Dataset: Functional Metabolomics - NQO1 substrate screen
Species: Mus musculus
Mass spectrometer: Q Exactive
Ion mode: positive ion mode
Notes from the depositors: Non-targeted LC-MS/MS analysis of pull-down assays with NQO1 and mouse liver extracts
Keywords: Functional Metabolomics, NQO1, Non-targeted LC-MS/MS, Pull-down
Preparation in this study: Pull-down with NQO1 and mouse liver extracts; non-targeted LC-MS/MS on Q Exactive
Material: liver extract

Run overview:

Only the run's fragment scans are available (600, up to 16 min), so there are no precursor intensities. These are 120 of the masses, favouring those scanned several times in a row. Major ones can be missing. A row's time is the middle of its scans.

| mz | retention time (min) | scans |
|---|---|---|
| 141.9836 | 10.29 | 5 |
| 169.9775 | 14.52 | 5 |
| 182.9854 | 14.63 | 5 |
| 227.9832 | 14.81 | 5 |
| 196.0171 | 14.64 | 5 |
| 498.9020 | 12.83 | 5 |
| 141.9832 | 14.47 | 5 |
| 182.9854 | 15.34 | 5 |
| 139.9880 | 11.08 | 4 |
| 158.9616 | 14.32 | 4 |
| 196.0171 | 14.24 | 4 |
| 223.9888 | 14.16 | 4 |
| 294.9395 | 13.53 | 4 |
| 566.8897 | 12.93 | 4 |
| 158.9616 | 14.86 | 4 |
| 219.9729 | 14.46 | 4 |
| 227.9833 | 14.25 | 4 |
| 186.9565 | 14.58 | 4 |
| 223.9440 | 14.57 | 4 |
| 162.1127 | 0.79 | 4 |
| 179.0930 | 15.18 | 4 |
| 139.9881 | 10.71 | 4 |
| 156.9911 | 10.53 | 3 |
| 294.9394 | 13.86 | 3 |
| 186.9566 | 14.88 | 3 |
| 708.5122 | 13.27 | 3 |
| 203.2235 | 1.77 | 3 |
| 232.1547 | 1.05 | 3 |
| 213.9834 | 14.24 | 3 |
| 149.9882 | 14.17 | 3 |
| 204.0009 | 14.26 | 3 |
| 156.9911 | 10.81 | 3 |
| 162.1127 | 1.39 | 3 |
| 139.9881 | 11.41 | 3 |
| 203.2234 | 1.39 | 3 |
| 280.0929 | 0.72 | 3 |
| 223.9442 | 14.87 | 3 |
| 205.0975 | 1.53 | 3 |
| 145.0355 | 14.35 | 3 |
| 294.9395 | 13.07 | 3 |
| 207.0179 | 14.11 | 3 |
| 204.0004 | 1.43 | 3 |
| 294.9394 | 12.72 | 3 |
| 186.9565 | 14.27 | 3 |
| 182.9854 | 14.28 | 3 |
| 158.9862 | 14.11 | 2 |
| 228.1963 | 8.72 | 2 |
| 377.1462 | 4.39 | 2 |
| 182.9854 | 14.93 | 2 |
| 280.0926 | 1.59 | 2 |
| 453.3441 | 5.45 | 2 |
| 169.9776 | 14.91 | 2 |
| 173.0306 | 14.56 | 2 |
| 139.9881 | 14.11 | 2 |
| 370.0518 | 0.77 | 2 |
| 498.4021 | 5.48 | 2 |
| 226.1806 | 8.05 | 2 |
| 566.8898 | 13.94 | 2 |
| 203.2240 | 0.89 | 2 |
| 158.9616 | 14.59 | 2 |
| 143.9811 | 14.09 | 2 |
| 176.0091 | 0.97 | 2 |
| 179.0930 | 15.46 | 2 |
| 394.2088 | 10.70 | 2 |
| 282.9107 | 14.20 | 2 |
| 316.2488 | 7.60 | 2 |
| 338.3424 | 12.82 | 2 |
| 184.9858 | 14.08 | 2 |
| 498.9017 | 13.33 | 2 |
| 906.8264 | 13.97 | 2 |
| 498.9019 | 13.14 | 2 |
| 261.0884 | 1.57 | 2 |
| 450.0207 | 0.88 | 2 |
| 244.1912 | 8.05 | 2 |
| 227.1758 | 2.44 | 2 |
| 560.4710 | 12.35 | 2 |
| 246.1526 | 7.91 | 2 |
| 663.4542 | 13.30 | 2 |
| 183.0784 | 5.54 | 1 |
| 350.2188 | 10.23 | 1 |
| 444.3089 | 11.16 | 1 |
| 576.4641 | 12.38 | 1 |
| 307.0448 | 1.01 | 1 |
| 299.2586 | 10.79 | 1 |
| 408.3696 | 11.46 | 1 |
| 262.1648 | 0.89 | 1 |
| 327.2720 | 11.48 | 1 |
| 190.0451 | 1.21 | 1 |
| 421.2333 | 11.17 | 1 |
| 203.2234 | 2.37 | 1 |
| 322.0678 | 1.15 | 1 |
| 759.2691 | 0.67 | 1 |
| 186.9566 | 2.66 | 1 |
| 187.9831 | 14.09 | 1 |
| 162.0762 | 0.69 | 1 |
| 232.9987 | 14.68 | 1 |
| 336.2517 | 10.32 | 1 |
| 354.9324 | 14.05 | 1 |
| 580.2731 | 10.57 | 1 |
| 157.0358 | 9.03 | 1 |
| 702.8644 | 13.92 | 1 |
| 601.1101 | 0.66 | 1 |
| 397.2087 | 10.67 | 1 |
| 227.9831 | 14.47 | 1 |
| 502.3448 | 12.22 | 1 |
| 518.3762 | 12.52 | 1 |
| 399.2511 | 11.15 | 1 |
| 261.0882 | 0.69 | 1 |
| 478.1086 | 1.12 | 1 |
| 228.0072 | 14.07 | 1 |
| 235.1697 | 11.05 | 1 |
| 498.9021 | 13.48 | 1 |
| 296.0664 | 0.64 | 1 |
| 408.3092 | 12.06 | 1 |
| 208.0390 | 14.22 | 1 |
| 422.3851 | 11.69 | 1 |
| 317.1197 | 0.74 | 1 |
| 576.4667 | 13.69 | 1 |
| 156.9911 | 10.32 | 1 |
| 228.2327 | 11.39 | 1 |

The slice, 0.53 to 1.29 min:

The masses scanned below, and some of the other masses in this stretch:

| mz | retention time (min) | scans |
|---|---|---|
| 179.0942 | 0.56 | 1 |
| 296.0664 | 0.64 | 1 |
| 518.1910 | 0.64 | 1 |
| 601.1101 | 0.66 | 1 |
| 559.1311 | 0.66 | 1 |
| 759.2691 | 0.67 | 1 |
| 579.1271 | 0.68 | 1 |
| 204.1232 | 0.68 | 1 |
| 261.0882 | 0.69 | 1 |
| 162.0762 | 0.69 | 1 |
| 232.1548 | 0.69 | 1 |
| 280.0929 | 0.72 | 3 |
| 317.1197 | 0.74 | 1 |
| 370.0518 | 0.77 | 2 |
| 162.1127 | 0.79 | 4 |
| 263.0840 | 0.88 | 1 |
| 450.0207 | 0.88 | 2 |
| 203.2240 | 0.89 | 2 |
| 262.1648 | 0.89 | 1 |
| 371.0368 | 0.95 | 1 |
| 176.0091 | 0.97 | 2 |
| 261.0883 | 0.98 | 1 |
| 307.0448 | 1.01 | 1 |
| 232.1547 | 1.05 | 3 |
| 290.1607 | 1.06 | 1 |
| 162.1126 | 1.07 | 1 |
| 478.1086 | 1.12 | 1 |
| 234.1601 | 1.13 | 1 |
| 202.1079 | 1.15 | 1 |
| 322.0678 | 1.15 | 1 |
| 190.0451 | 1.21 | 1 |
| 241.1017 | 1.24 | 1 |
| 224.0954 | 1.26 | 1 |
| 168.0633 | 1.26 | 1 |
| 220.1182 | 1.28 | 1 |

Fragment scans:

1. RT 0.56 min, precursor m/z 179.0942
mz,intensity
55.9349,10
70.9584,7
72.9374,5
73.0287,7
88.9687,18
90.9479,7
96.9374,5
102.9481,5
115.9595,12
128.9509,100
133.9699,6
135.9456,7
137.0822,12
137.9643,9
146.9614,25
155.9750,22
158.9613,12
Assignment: Reads as inorganic or metal-containing ion.

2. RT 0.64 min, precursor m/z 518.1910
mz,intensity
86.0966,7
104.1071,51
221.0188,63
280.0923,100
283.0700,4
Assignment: Unknown.

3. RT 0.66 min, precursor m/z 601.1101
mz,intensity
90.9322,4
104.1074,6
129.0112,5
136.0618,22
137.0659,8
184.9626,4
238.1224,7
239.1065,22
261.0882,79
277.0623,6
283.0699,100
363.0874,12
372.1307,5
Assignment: Unassigned.

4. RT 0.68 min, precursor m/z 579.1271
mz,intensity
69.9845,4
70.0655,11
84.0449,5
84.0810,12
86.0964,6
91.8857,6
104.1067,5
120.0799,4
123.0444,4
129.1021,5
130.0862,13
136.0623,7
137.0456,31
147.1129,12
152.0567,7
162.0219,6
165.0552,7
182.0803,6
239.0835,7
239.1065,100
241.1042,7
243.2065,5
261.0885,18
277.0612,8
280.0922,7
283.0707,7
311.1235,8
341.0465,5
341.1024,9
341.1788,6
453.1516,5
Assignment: Unassigned.

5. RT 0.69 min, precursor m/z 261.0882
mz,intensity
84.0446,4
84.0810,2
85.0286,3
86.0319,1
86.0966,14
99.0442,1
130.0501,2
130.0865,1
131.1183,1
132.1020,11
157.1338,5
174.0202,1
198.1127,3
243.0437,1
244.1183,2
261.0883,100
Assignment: Tentatively 4-(2-Hydroxyethyl)-1-piperazineethanesulfonic acid, O=S(=O)(O)CCN1CCN(CCO)CC1 or a related isomer (C8H18N2O4S, [M+Na]+).
Possible structures for C8H18N2O4S [M+Na]+ (probability):
  4-(2-Hydroxyethyl)-1-piperazineethanesulfonic acid, O=S(=O)(O)CCN1CCN(CCO)CC1, p=0.36
  other, p=0.64
Assigned peaks:
  84.0446 = C4H6NO+
  84.0810 = C5H10N+
  85.0286 = C4H5O2+
  86.0966 = C5H12N+
  99.0442 = C5H7O2+
  130.0501 = C5H8NO3+
  130.0865 = C6H12NO2+
  131.1183 = C6H15N2O+
  132.1020 = C6H14NO2+
  157.1338 = C8H17N2O+
  174.0202 = C4H9NNaO3S+
  261.0883 = precursor

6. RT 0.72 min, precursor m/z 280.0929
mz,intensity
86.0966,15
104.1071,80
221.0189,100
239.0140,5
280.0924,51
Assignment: [M+Na]+ of C8H20NO6P, probably Glycero-3-phosphocholine, C[N+](C)(C)CCOP(=O)([O-])OCC(O)CO. Likely class: Glycerophospholipids.
Possible structures for C8H20NO6P [M+Na]+ (probability):
  Glycero-3-phosphocholine, C[N+](C)(C)CCOP(=O)([O-])OCC(O)CO, p=0.83
  other, p=0.17
Assigned peaks:
  86.0966 = C5H12N+
  104.1071 = C5H14NO+ choline
  221.0189 = C5H11NaO6P+ (*CCOP(=O)([O-])OCC(O)CO)
  280.0924 = precursor

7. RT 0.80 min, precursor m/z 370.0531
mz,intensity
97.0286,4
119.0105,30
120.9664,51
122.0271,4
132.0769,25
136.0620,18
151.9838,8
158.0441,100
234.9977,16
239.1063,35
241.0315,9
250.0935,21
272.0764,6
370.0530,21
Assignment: Likely adenosine 5'-monophosphate, Nc1ncnc2c1ncn2C1OC(COP(=O)(O)O)C(O)C1O or a close isomer (C10H14N5O7P, [M+Na]+). Likely class: Purine nucleotides.
Possible structures for C10H14N5O7P [M+Na]+ (probability):
  adenosine 5'-monophosphate, Nc1ncnc2c1ncn2C1OC(COP(=O)(O)O)C(O)C1O, p=0.50
  Alpha-adenosine monophosphate, Nc1ncnc2ncn(C3OC(COP(=O)(O)O)C(O)C3O)c12, p=0.05
  3'-AMP, Nc1ncnc2c1ncn2C1OC(CO)C(OP(=O)(O)O)C1O, p=0.03
  other, p=0.42
Assigned peaks:
  97.0286 = C5H5O2+
  119.0105 = C5H4NaO2+
  132.0769 = C4H10N3O2+
  136.0620 = C5H6N5+
  234.9977 = C5H9NaO7P+
  272.0764 = C10H11N5NaO3+
  370.0530 = precursor

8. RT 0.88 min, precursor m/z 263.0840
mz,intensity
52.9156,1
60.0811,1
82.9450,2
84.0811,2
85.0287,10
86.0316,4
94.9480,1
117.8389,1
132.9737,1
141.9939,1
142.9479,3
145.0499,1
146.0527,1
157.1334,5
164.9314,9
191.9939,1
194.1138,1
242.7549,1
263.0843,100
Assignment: No confident match or formula.

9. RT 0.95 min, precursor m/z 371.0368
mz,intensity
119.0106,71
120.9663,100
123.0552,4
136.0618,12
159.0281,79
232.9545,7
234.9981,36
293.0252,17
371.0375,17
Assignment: [M+Na]+ of C10H13N4O8P, probably Inosine-5'-monophosphate, O=c1nc[nH]c2c1ncn2C1OC(COP(=O)(O)O)C(O)C1O. Likely class: Purine nucleotides.
Possible structures for C10H13N4O8P [M+Na]+ (probability):
  Inosine-5'-monophosphate, O=c1nc[nH]c2c1ncn2C1OC(COP(=O)(O)O)C(O)C1O, p=0.72
  other, p=0.28
Assigned peaks:
  119.0106 = C5H4NaO2+
  123.0552 = C6H7N2O+
  371.0375 = precursor

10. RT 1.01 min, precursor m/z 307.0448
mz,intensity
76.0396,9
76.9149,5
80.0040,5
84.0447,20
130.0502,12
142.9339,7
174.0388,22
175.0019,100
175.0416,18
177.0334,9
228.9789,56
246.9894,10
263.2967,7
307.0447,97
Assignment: Precursor loses C5H8O4 to 175.0019.

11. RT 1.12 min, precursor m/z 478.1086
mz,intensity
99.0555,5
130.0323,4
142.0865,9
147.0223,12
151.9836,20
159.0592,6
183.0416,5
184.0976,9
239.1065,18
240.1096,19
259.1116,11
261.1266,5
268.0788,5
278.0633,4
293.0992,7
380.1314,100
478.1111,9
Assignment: Precursor loses H3PO4 to 380.1314.

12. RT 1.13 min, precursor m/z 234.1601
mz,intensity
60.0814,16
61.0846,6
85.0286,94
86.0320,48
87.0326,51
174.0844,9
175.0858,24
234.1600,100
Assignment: Precursor loses C3H9N to 175.0858.

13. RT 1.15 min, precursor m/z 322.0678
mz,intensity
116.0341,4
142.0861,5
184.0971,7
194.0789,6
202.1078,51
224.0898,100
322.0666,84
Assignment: [M+Na]+ of C9H18NO8P, probably Phosphopantothenic acid, CC(C)(COP(=O)(O)O)C(O)C(=O)NCCC(=O)O. Likely class: Carboxylic acids and derivatives.
Possible structures for C9H18NO8P [M+Na]+ (probability):
  Phosphopantothenic acid, CC(C)(COP(=O)(O)O)C(O)C(=O)NCCC(=O)O, p=0.79
  CC(C)(CO)C(O)C(=O)NCCC(=O)OP(=O)(O)O, p=0.03
  other, p=0.18
Assigned peaks:
  116.0341 = C4H6NO3+ (*C(=O)NCCC(=O)O)
  142.0861 = C7H12NO2+
  194.0789 = C8H13NNaO3+
  224.0898 = C9H15NNaO4+
  322.0666 = precursor

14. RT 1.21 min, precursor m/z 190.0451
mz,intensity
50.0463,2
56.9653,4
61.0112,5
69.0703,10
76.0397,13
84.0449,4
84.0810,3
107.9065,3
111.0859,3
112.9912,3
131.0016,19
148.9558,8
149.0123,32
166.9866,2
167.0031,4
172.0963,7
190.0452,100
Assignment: No annotation.

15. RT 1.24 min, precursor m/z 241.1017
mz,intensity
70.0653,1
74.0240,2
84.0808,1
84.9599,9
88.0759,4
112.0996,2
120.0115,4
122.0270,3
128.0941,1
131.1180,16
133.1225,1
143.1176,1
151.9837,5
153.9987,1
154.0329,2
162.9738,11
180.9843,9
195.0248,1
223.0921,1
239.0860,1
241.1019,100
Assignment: Not annotated.

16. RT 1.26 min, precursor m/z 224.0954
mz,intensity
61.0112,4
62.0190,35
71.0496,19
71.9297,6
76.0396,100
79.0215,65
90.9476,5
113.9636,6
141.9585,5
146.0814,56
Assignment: Best ion formula, uncertain: C8H18NO4S+.
Assigned peaks:
  61.0112 = C2H5S+
  71.0496 = C4H7O+
  76.0396 = C2H6NO2+
  79.0215 = C2H7OS+
  146.0814 = C6H12NO3+

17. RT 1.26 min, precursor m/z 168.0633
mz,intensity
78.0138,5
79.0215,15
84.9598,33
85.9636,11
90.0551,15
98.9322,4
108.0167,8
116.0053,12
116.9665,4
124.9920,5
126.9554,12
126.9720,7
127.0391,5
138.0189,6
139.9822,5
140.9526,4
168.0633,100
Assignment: Composition C6H11NNaO3+; not identified further. Another ion of the same compound would help confirm this.

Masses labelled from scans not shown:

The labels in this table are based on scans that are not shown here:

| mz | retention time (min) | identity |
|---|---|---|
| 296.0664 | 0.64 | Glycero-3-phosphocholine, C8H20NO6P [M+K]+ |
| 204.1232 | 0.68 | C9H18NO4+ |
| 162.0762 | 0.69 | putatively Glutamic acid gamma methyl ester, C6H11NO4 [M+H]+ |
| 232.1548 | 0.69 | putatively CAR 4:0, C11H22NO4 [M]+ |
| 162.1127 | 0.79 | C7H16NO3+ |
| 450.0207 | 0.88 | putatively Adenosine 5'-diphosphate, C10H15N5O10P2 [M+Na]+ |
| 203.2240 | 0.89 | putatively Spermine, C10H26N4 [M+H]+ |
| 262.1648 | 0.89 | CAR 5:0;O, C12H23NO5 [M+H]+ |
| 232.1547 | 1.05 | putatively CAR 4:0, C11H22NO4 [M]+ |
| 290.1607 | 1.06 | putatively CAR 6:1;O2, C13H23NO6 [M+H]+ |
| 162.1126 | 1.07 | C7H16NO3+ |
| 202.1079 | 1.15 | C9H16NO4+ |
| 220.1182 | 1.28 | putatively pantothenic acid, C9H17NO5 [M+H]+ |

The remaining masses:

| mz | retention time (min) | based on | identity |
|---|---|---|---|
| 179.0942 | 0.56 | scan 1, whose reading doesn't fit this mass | unknown |
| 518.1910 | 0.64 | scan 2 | unknown |
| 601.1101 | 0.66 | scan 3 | unknown |
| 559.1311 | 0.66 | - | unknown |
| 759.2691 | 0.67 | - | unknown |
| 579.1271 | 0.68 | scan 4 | unknown |
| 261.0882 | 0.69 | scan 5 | tentatively 4-(2-Hydroxyethyl)-1-piperazineethanesulfonic acid or an isomer, C8H18N2O4S [M+Na]+, usually a lab contaminant |
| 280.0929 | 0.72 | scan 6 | likely Glycero-3-phosphocholine, C8H20NO6P [M+Na]+ |
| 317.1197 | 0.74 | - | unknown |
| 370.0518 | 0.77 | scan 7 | likely adenosine 5'-monophosphate or an isomer, C10H14N5O7P [M+Na]+ |
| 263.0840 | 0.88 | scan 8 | unknown |
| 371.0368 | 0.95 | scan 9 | likely Inosine-5'-monophosphate, C10H13N4O8P [M+Na]+ |
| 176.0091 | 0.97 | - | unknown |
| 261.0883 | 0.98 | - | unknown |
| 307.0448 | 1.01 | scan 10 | unknown |
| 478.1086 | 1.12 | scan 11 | unknown |
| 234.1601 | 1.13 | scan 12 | unknown |
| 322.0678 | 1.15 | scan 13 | likely Phosphopantothenic acid, C9H18NO8P [M+Na]+ |
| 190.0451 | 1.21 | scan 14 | unknown |
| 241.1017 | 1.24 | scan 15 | unknown |
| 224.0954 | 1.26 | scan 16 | tentatively C8H18NO4S+ |
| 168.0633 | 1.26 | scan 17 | probably C6H11NNaO3+ |